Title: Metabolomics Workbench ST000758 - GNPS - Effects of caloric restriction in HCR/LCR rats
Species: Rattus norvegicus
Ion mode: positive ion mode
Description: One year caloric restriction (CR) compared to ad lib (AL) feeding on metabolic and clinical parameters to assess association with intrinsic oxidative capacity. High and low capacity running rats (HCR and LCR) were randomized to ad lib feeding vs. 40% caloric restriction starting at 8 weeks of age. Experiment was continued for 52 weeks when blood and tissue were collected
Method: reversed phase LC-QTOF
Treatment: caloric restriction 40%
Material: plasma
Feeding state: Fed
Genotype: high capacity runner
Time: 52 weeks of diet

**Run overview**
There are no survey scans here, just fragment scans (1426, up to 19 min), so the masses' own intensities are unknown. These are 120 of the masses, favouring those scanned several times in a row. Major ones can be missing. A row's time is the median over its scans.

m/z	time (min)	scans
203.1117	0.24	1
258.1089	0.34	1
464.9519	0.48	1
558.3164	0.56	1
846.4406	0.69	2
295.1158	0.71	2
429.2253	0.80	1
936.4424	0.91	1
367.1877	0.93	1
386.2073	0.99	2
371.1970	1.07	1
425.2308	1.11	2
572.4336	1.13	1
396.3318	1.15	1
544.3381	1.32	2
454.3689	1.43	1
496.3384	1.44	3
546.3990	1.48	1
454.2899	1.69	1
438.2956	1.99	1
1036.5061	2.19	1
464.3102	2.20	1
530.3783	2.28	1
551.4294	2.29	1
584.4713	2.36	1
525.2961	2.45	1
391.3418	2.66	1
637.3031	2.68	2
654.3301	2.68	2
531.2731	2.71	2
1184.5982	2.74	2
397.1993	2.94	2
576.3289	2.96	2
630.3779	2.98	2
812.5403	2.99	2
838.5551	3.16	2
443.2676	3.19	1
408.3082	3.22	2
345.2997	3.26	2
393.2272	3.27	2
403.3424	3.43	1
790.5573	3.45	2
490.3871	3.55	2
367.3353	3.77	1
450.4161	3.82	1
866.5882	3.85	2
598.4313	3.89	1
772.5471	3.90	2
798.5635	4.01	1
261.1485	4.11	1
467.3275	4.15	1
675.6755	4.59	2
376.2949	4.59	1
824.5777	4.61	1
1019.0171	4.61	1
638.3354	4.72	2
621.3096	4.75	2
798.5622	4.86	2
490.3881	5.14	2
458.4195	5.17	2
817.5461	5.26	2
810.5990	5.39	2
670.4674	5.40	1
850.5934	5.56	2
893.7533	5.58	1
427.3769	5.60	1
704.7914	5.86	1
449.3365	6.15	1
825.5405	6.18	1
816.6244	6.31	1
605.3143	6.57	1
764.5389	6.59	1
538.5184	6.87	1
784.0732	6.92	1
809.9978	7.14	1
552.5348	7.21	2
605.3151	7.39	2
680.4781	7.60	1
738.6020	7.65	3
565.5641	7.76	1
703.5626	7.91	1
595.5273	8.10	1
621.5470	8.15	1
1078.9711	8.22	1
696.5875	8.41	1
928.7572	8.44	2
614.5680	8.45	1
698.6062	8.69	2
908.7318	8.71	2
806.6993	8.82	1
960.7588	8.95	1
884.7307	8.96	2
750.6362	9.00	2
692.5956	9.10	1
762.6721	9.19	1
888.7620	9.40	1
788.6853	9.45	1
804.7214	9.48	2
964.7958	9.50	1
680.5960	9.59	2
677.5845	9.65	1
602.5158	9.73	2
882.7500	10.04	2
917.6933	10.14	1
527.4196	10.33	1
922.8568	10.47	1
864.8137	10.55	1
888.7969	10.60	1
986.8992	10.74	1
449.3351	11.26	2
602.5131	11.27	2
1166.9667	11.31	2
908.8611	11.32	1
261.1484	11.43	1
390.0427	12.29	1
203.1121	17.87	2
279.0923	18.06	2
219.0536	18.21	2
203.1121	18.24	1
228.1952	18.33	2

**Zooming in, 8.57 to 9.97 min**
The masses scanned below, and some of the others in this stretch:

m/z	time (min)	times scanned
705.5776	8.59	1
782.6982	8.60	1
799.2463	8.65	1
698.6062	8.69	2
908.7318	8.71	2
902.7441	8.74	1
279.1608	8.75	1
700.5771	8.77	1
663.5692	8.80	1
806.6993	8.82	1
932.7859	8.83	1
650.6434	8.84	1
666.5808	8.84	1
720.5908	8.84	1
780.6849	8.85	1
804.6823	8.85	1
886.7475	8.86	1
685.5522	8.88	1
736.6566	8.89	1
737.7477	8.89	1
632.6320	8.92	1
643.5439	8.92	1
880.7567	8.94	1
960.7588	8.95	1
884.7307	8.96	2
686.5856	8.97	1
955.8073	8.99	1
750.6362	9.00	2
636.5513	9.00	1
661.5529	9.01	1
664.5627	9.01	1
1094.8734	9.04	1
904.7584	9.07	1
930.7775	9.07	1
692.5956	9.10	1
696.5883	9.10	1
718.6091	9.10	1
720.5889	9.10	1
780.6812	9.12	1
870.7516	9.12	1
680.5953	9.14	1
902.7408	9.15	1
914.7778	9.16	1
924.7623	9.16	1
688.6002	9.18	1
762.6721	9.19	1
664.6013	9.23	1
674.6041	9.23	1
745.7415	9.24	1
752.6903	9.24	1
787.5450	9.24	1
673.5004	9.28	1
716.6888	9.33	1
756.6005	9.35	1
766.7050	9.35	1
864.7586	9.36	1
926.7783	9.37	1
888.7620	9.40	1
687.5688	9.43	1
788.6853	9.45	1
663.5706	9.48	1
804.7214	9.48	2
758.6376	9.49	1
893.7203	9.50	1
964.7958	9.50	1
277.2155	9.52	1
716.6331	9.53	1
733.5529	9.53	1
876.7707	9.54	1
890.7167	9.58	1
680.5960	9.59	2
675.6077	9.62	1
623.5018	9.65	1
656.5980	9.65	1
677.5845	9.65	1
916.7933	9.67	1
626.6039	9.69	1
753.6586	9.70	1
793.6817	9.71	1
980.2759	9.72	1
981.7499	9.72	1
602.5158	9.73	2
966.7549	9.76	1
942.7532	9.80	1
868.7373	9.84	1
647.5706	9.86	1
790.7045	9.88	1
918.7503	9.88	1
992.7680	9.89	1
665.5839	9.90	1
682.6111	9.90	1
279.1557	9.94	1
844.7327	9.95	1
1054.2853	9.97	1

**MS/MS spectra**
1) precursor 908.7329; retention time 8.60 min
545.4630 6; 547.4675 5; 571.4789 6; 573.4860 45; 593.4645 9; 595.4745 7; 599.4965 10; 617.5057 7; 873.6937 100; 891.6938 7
Ion formula probably C57H98NO7+. Another ion of the same compound would help confirm this.
Assigned peaks: m/z 573.4860 C37H65O4+ | m/z 595.4745 C39H63O4+ | m/z 873.6937 C57H93O6+

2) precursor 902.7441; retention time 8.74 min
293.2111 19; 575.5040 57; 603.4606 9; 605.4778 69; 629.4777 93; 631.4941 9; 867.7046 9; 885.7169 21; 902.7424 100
Ion formula probably C55H100NO8+.
Assigned peaks: m/z 293.2111 C18H29O3+ | m/z 575.5040 C37H67O4+ | m/z 603.4606 C37H63O6+ | m/z 605.4778 C37H65O6+ | m/z 629.4777 C39H65O6+ | m/z 631.4941 C39H67O6+ | m/z 867.7046 C55H95O7+ | m/z 885.7169 C55H97O8+ | m/z 902.7424 precursor

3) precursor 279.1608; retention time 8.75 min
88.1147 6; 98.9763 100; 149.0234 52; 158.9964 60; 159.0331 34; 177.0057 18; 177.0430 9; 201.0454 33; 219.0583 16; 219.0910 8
Probably not a sample metabolite as such: calcium adduct ion, CaC10H27N2O4+.

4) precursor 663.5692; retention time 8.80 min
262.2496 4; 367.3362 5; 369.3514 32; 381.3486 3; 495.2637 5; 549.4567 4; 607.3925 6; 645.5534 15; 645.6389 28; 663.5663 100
Ion formula probably C45H75O3+. Another ion of the same compound would help confirm this.

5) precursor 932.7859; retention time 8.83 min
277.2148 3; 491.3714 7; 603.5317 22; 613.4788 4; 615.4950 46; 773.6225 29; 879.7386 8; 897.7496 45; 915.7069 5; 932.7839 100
Precursor ion composition C57H106NO8+; no structure assigned.
Assigned peaks: m/z 277.2148 C18H29O2+ | m/z 603.5317 C39H71O4+ | m/z 615.4950 C39H67O5+ | m/z 879.7386 C57H99O6+ | m/z 897.7496 C57H101O7+ | m/z 932.7839 precursor

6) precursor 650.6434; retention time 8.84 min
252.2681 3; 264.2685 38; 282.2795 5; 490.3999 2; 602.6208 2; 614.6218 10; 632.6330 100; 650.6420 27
Lipid: Cer 18:1;O2/24:0 (C42H83NO3, [M+H]+). Double-bond positions are not determined.
Assigned peaks: m/z 264.2685 C18H34N+ | m/z 282.2795 C18H36NO+ | m/z 614.6218 C42H80NO+ | m/z 632.6330 C42H82NO2+ | m/z 650.6420 precursor

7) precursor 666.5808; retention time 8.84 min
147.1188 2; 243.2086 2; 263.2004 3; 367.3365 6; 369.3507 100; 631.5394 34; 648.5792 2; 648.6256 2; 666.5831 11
C44H76NO3+; most likely C44H72O3 as [M+NH4]+. No structure assigned. Class: Steroids and steroid derivatives.
Possible structures for C44H72O3 [M+NH4]+ (probability): CCCCCc1ccc(CCCCCCCC(=O)OC2CCC3(C)C(=CCC4C3CCC3(C)C(C(C)CCCC(C)C)CCC43)C2)o1 0.11 | CCCCCc1cc(C)c(CCCCCCC(=O)OC2CCC3(C)C(=CCC4C3CCC3(C)C(C(C)CCCC(C)C)CCC43)C2)o1 0.05 | CCCc1cc(C)c(CCCCCCCCC(=O)OC2CCC3(C)C(=CCC4C3CCC3(C)C(C(C)CCCC(C)C)CCC43)C2)o1 0.05 | CCCCCCCc1cc(C)c(CCCCC(=O)OC2CCC3(C)C(=CCC4C3CCC3(C)C(C(C)CCCC(C)C)CCC43)C2)o1 0.05 | other 0.74
Assigned peaks: m/z 367.3365 C27H43+ | m/z 369.3507 C27H45+ | m/z 666.5831 precursor

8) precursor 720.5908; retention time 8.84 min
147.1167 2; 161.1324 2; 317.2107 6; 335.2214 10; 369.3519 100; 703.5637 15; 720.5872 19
Ion formula probably C45H79NNaO4+. Another ion of the same compound would help confirm this.
Assigned peaks: m/z 703.5637 C45H76NaO4+ | m/z 720.5872 precursor

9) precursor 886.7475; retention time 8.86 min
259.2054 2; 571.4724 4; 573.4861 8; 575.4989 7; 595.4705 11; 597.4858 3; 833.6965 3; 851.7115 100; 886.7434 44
Ion formula probably C55H100NO7+.
Assigned peaks: m/z 571.4724 C37H63O4+ | m/z 573.4861 C37H65O4+ | m/z 851.7115 C55H95O6+ | m/z 886.7434 precursor

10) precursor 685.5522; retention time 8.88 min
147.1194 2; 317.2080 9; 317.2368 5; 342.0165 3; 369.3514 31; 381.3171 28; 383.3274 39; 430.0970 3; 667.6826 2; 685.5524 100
Tentatively the lipid CE 18:3;O (C45H74O3, [M+Na]+).
Assigned peaks: m/z 317.2080 C18H30NaO3+ | m/z 381.3171 C27H41O+ | m/z 383.3274 C25H44NaO+ | m/z 685.5524 precursor

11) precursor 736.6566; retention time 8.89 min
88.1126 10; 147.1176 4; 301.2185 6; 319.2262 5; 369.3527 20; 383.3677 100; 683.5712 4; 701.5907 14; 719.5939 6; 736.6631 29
Ranked ion formulas (unconfirmed): C49H86NO3+, score 0.53. If C49H86NO3+: fragments: 383.3677 C28H47+, 369.3527 C27H45+, 319.2262 C20H31O3+, 301.2185 C20H29O2+, 147.1176 C11H15+.

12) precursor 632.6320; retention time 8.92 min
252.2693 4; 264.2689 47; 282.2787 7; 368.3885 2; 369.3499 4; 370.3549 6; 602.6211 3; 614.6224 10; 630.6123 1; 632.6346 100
Elutes with scan 6, and together they fit one molecule, C42H83NO3, as [M+H]+ there and [M+H-H2O]+ here. That would make the ion C42H82NO2+.
Assigned peaks: m/z 252.2693 C17H34N+ | m/z 264.2689 C18H34N+ | m/z 282.2787 C18H36NO+ | m/z 602.6211 C41H80NO+ | m/z 614.6224 C42H80NO+ | m/z 632.6346 precursor

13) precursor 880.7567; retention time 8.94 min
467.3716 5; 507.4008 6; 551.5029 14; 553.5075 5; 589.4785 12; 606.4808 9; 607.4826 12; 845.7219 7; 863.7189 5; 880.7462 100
Ion formula C53H102NO8+; adduct and structure open. Class: Glycerolipids.
Assigned peaks: m/z 551.5029 C35H67O4+ | m/z 845.7219 C53H97O7+

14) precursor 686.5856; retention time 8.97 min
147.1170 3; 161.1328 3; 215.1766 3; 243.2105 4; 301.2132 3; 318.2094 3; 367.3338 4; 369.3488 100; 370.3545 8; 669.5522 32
Ion formula C47H76NO2+; adduct and structure open.

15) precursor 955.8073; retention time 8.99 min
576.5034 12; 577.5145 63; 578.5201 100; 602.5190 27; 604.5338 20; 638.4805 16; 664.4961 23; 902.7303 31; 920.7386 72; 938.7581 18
Ion formula probably C59H107N2O7+. Another ion of the same compound would help confirm this.
Assigned peaks: m/z 602.5190 C38H68NO4+

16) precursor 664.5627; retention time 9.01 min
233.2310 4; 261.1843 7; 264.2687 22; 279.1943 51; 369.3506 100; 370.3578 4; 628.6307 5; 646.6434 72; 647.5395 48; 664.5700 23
Ion formula C44H74NO3+; adduct and structure open. Class: Steroids and steroid derivatives.
Assigned peaks: m/z 261.1843 C17H25O2+ | m/z 264.2687 C18H34N+ | m/z 279.1943 C17H27O3+ | m/z 369.3506 C27H45+ | m/z 647.5395 C44H71O3+ | m/z 664.5700 precursor

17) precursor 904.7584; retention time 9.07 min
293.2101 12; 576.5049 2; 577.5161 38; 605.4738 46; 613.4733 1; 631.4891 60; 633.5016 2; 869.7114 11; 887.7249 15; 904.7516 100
The ion is best explained as C55H102NO8+.
Assigned peaks: m/z 293.2101 C18H29O3+ | m/z 577.5161 C37H69O4+ | m/z 605.4738 C37H65O6+ | m/z 631.4891 C39H67O6+ | m/z 904.7516 precursor

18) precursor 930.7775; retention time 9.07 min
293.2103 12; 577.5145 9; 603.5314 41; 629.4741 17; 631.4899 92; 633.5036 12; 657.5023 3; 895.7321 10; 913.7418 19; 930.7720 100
Ion formula C57H104NO8+; adduct and structure open. Class: Glycerolipids.
Assigned peaks: m/z 293.2103 C18H29O3+ | m/z 603.5314 C39H71O4+ | m/z 629.4741 C39H65O6+ | m/z 631.4899 C39H67O6+ | m/z 930.7720 precursor

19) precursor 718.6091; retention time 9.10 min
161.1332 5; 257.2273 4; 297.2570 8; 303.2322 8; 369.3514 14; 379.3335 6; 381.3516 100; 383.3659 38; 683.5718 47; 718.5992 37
C48H80NO3+; most likely C48H76O3 as [M+NH4]+. No structure assigned. Class: Steroids and steroid derivatives.
Assigned peaks: m/z 161.1332 C12H17+ | m/z 257.2273 C19H29+ | m/z 297.2570 C22H33+ | m/z 303.2322 C20H31O2+ | m/z 369.3514 C27H45+ | m/z 379.3335 C28H43+ | m/z 381.3516 C28H45+ | m/z 383.3659 C28H47+ | m/z 683.5718 C48H75O2+

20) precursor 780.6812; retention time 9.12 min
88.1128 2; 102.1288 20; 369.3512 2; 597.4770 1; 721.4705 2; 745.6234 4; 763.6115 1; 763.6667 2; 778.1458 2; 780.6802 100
Small ions: 102.1288 C6H16N+, 88.1128 C5H14N+.

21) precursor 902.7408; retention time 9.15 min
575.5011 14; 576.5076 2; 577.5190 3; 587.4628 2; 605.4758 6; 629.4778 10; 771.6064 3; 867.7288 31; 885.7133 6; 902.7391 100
Ion formula C55H100NO8+; adduct and structure open. Class: Glycerolipids.
Assigned peaks: m/z 575.5011 C37H67O4+ | m/z 577.5190 C37H69O4+ | m/z 605.4758 C37H65O6+ | m/z 629.4778 C39H65O6+ | m/z 885.7133 C55H97O8+ | m/z 902.7391 precursor

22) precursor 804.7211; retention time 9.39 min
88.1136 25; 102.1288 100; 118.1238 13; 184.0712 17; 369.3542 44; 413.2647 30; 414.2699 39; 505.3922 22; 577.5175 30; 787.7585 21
Small ions: 118.1238 C6H16NO+, 102.1288 C6H16N+.

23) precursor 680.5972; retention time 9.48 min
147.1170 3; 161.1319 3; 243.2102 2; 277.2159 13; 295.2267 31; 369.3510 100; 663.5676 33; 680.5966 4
C45H78NO3+; most likely C45H74O3 as [M+NH4]+. No structure assigned. Class: Steroids and steroid derivatives.
Possible structures for C45H74O3 [M+NH4]+ (probability): CCCCCc1oc(CCCCCCC(=O)OC2CCC3(C)C(=CCC4C3CCC3(C)C(C(C)CCCC(C)C)CCC43)C2)c(C)c1C 0.14 | CCCc1oc(CCCCCCCCC(=O)OC2CCC3(C)C(=CCC4C3CCC3(C)C(C(C)CCCC(C)C)CCC43)C2)c(C)c1C 0.10 | other 0.76
Assigned peaks: m/z 277.2159 C18H29O2+ | m/z 295.2267 C18H31O3+ | m/z 369.3510 C27H45+ | m/z 663.5676 C45H75O3+ | m/z 680.5966 precursor

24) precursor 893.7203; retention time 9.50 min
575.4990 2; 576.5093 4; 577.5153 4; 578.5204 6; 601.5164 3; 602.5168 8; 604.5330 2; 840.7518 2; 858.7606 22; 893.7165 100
Ion formula C55H98NaO7+; adduct and structure open. Another ion of the same compound would help confirm this.

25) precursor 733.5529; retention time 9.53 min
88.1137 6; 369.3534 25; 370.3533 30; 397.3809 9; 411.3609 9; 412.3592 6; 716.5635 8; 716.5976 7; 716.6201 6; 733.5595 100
Unknown.

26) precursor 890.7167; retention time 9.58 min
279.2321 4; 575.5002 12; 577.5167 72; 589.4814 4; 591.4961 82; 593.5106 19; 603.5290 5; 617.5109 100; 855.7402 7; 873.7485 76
Ion formula probably C57H96NO6+.
Assigned peaks: m/z 279.2321 C18H31O2+ | m/z 575.5002 C37H67O4+ | m/z 577.5167 C37H69O4+ | m/z 591.4961 C37H67O5+ | m/z 593.5106 C37H69O5+ | m/z 617.5109 C39H69O5+

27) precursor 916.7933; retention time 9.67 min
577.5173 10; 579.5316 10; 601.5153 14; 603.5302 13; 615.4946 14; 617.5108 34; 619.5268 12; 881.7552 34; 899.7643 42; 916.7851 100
Neutral losses: H2O + NH3 to 881.7552. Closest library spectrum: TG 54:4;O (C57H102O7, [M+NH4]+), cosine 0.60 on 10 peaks; too weak to name it.

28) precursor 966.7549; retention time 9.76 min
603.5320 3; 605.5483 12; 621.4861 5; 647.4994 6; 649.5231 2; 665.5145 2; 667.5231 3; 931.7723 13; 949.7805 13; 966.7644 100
Ion formula probably C63H100NO6+. Class: Glycerolipids.
Assigned peaks: m/z 603.5320 C39H71O4+ | m/z 605.5483 C39H73O4+ | m/z 621.4861 C41H65O4+ | m/z 647.4994 C43H67O4+ | m/z 649.5231 C43H69O4+ | m/z 665.5145 C43H69O5+ | m/z 966.7644 precursor

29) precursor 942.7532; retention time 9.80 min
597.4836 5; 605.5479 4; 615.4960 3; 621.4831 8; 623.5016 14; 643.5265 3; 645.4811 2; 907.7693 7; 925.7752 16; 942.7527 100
[M+NH4]+ of TG 58:11, C61H96O6 (rule-based lipid annotation).
Assigned peaks: m/z 605.5479 C39H73O4+ | m/z 615.4960 C39H67O5+ | m/z 623.5016 C41H67O4+ | m/z 643.5265 C41H71O5+ | m/z 942.7527 precursor

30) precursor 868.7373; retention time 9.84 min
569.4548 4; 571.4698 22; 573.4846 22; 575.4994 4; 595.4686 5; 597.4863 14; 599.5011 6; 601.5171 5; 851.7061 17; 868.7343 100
Ion formula C55H98NO6+; adduct and structure open. Class: Glycerolipids.
Assigned peaks: m/z 569.4548 C37H61O4+ | m/z 571.4698 C37H63O4+ | m/z 573.4846 C37H65O4+ | m/z 595.4686 C39H63O4+ | m/z 597.4863 C39H65O4+ | m/z 599.5011 C39H67O4+ | m/z 601.5171 C39H69O4+ | m/z 868.7343 precursor

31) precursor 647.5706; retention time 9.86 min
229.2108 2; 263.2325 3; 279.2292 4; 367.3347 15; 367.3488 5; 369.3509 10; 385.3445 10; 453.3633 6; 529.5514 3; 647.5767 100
C45H75O2+; most likely C45H74O2 as [M+H]+. No structure assigned. A better scan would help confirm this.
Assigned peaks: m/z 367.3347 C27H43+ | m/z 369.3509 C27H45+ | m/z 385.3445 C27H45O+ | m/z 647.5767 precursor

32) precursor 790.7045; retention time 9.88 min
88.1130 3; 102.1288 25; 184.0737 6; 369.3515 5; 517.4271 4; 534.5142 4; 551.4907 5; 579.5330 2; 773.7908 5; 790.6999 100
Small ions: 102.1288 C6H16N+, 88.1130 C5H14N+.

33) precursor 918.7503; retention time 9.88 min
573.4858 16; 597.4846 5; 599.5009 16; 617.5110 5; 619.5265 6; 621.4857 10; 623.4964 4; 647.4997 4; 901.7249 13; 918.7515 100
Ion formula C59H100NO6+; adduct and structure open. Class: Glycerolipids.
Assigned peaks: m/z 573.4858 C37H65O4+ | m/z 597.4846 C39H65O4+ | m/z 599.5009 C39H67O4+ | m/z 617.5110 C39H69O5+ | m/z 619.5265 C39H71O5+ | m/z 621.4857 C41H65O4+ | m/z 647.4997 C43H67O4+ | m/z 901.7249 C59H97O6+ | m/z 918.7515 precursor

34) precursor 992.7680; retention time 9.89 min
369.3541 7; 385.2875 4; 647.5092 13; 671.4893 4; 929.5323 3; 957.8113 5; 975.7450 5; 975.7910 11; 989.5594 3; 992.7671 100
Ion formula probably C65H102NO6+. Class: Glycerolipids.
Assigned peaks: m/z 369.3541 C27H45+ | m/z 385.2875 C29H37+ | m/z 647.5092 C43H67O4+ | m/z 975.7450 C65H99O6+ | m/z 992.7671 precursor

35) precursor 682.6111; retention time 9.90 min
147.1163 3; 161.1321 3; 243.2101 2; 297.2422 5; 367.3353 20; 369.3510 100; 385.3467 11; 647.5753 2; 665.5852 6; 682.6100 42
Lipid CE 18:2;O (C45H76O3, [M+NH4]+); chains and positions are not fixed.
Assigned peaks: m/z 297.2422 C18H33O3+ | m/z 367.3353 C27H43+ | m/z 369.3510 C27H45+ | m/z 385.3467 C27H45O+ | m/z 665.5852 C45H77O3+ | m/z 682.6100 precursor

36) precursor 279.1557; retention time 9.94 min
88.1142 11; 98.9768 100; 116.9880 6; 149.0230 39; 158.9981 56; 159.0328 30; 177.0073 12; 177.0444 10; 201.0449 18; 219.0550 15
Probably not a sample metabolite as such: calcium adduct ion, CaC10H27N2O4+.

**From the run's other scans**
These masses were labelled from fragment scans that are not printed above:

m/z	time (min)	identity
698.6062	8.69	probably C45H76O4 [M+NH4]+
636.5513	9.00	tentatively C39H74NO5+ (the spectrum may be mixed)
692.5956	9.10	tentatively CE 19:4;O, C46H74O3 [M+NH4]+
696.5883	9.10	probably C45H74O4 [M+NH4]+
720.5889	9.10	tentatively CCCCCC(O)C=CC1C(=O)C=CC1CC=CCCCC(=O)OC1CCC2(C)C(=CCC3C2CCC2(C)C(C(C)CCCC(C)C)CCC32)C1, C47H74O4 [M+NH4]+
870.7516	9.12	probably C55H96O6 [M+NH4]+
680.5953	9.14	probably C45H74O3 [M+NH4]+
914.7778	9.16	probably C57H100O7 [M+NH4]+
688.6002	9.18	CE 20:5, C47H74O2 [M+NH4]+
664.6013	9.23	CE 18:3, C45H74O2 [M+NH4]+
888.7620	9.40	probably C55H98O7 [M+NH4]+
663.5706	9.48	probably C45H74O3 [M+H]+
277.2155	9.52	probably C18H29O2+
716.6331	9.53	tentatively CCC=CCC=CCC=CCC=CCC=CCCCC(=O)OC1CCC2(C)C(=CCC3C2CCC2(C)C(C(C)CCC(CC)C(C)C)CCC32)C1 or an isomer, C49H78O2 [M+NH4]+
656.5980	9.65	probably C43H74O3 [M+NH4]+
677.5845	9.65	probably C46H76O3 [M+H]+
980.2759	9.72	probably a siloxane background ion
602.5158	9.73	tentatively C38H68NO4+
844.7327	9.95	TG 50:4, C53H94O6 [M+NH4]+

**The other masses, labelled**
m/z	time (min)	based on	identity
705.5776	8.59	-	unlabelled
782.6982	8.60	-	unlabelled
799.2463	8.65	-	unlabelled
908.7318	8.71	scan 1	tentatively C57H98NO7+
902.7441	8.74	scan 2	tentatively C55H100NO8+
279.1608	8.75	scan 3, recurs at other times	probably a calcium adduct ion (perhaps background, or a peak's tail)
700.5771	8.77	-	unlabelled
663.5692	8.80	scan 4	tentatively C45H75O3+
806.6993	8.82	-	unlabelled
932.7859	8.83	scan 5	C57H106NO8+
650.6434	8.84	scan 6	Cer 18:1;O2/24:0, C42H83NO3 [M+H]+
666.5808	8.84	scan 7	probably C44H72O3 [M+NH4]+
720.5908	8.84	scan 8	tentatively C45H79NNaO4+
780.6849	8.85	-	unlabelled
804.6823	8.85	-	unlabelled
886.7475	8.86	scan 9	tentatively C55H100NO7+
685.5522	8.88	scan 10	tentatively CE 18:3;O, C45H74O3 [M+Na]+
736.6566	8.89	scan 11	unlabelled
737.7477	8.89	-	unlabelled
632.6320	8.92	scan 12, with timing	probably [M+H-H2O]+ of the molecule that gives 650.6434 (Cer 18:1;O2/24:0)
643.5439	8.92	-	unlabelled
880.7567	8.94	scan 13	C53H102NO8+
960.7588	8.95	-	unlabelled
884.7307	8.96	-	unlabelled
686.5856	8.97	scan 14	probably C47H76NO2+
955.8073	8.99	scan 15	tentatively C59H107N2O7+
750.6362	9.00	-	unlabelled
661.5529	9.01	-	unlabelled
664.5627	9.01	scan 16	C44H74NO3+
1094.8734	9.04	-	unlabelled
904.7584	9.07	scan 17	C55H102NO8+
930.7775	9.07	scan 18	C57H104NO8+
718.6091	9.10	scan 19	probably C48H76O3 [M+NH4]+
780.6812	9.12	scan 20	unlabelled
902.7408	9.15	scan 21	C55H100NO8+
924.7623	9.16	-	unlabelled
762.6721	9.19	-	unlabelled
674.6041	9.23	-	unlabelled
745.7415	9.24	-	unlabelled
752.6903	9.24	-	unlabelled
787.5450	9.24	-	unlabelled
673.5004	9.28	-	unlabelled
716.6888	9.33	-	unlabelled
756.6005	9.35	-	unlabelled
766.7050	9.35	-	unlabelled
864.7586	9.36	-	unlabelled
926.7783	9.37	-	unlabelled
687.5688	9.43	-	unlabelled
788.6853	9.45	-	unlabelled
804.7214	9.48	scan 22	unlabelled
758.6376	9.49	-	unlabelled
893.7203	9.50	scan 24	probably C55H98NaO7+
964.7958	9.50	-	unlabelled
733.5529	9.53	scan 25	unlabelled
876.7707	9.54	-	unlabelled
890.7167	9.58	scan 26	tentatively C57H96NO6+
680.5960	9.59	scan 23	probably C45H74O3 [M+NH4]+
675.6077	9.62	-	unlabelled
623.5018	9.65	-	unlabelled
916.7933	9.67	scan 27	unlabelled
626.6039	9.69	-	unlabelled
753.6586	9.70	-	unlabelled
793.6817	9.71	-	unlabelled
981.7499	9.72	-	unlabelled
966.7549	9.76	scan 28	tentatively C63H100NO6+
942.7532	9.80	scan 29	TG 58:11, C61H96O6 [M+NH4]+
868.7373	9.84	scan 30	C55H98NO6+
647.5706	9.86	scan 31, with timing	probably [M+H-H2O]+ of the molecule that gives 682.6111 (CE 18:2;O)
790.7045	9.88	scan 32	unlabelled
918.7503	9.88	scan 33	C59H100NO6+
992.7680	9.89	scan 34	tentatively C65H102NO6+
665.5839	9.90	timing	probably [M+H]+ of the molecule that gives 682.6111 (CE 18:2;O)
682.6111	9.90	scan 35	CE 18:2;O, C45H76O3 [M+NH4]+
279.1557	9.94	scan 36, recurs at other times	probably a calcium adduct ion (perhaps background, or a peak's tail)
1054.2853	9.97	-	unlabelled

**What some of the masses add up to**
- At 8.84 min, 2 masses probably come from one molecule, Cer 18:1;O2/24:0 (C42H83NO3): 650.6434 [M+H]+ and 632.6320 [M+H-H2O]+.
- At 9.90 min, 3 masses probably come from one molecule, CE 18:2;O (C45H76O3): 682.6111 [M+NH4]+, 665.5839 [M+H]+ and 647.5706 [M+H-H2O]+.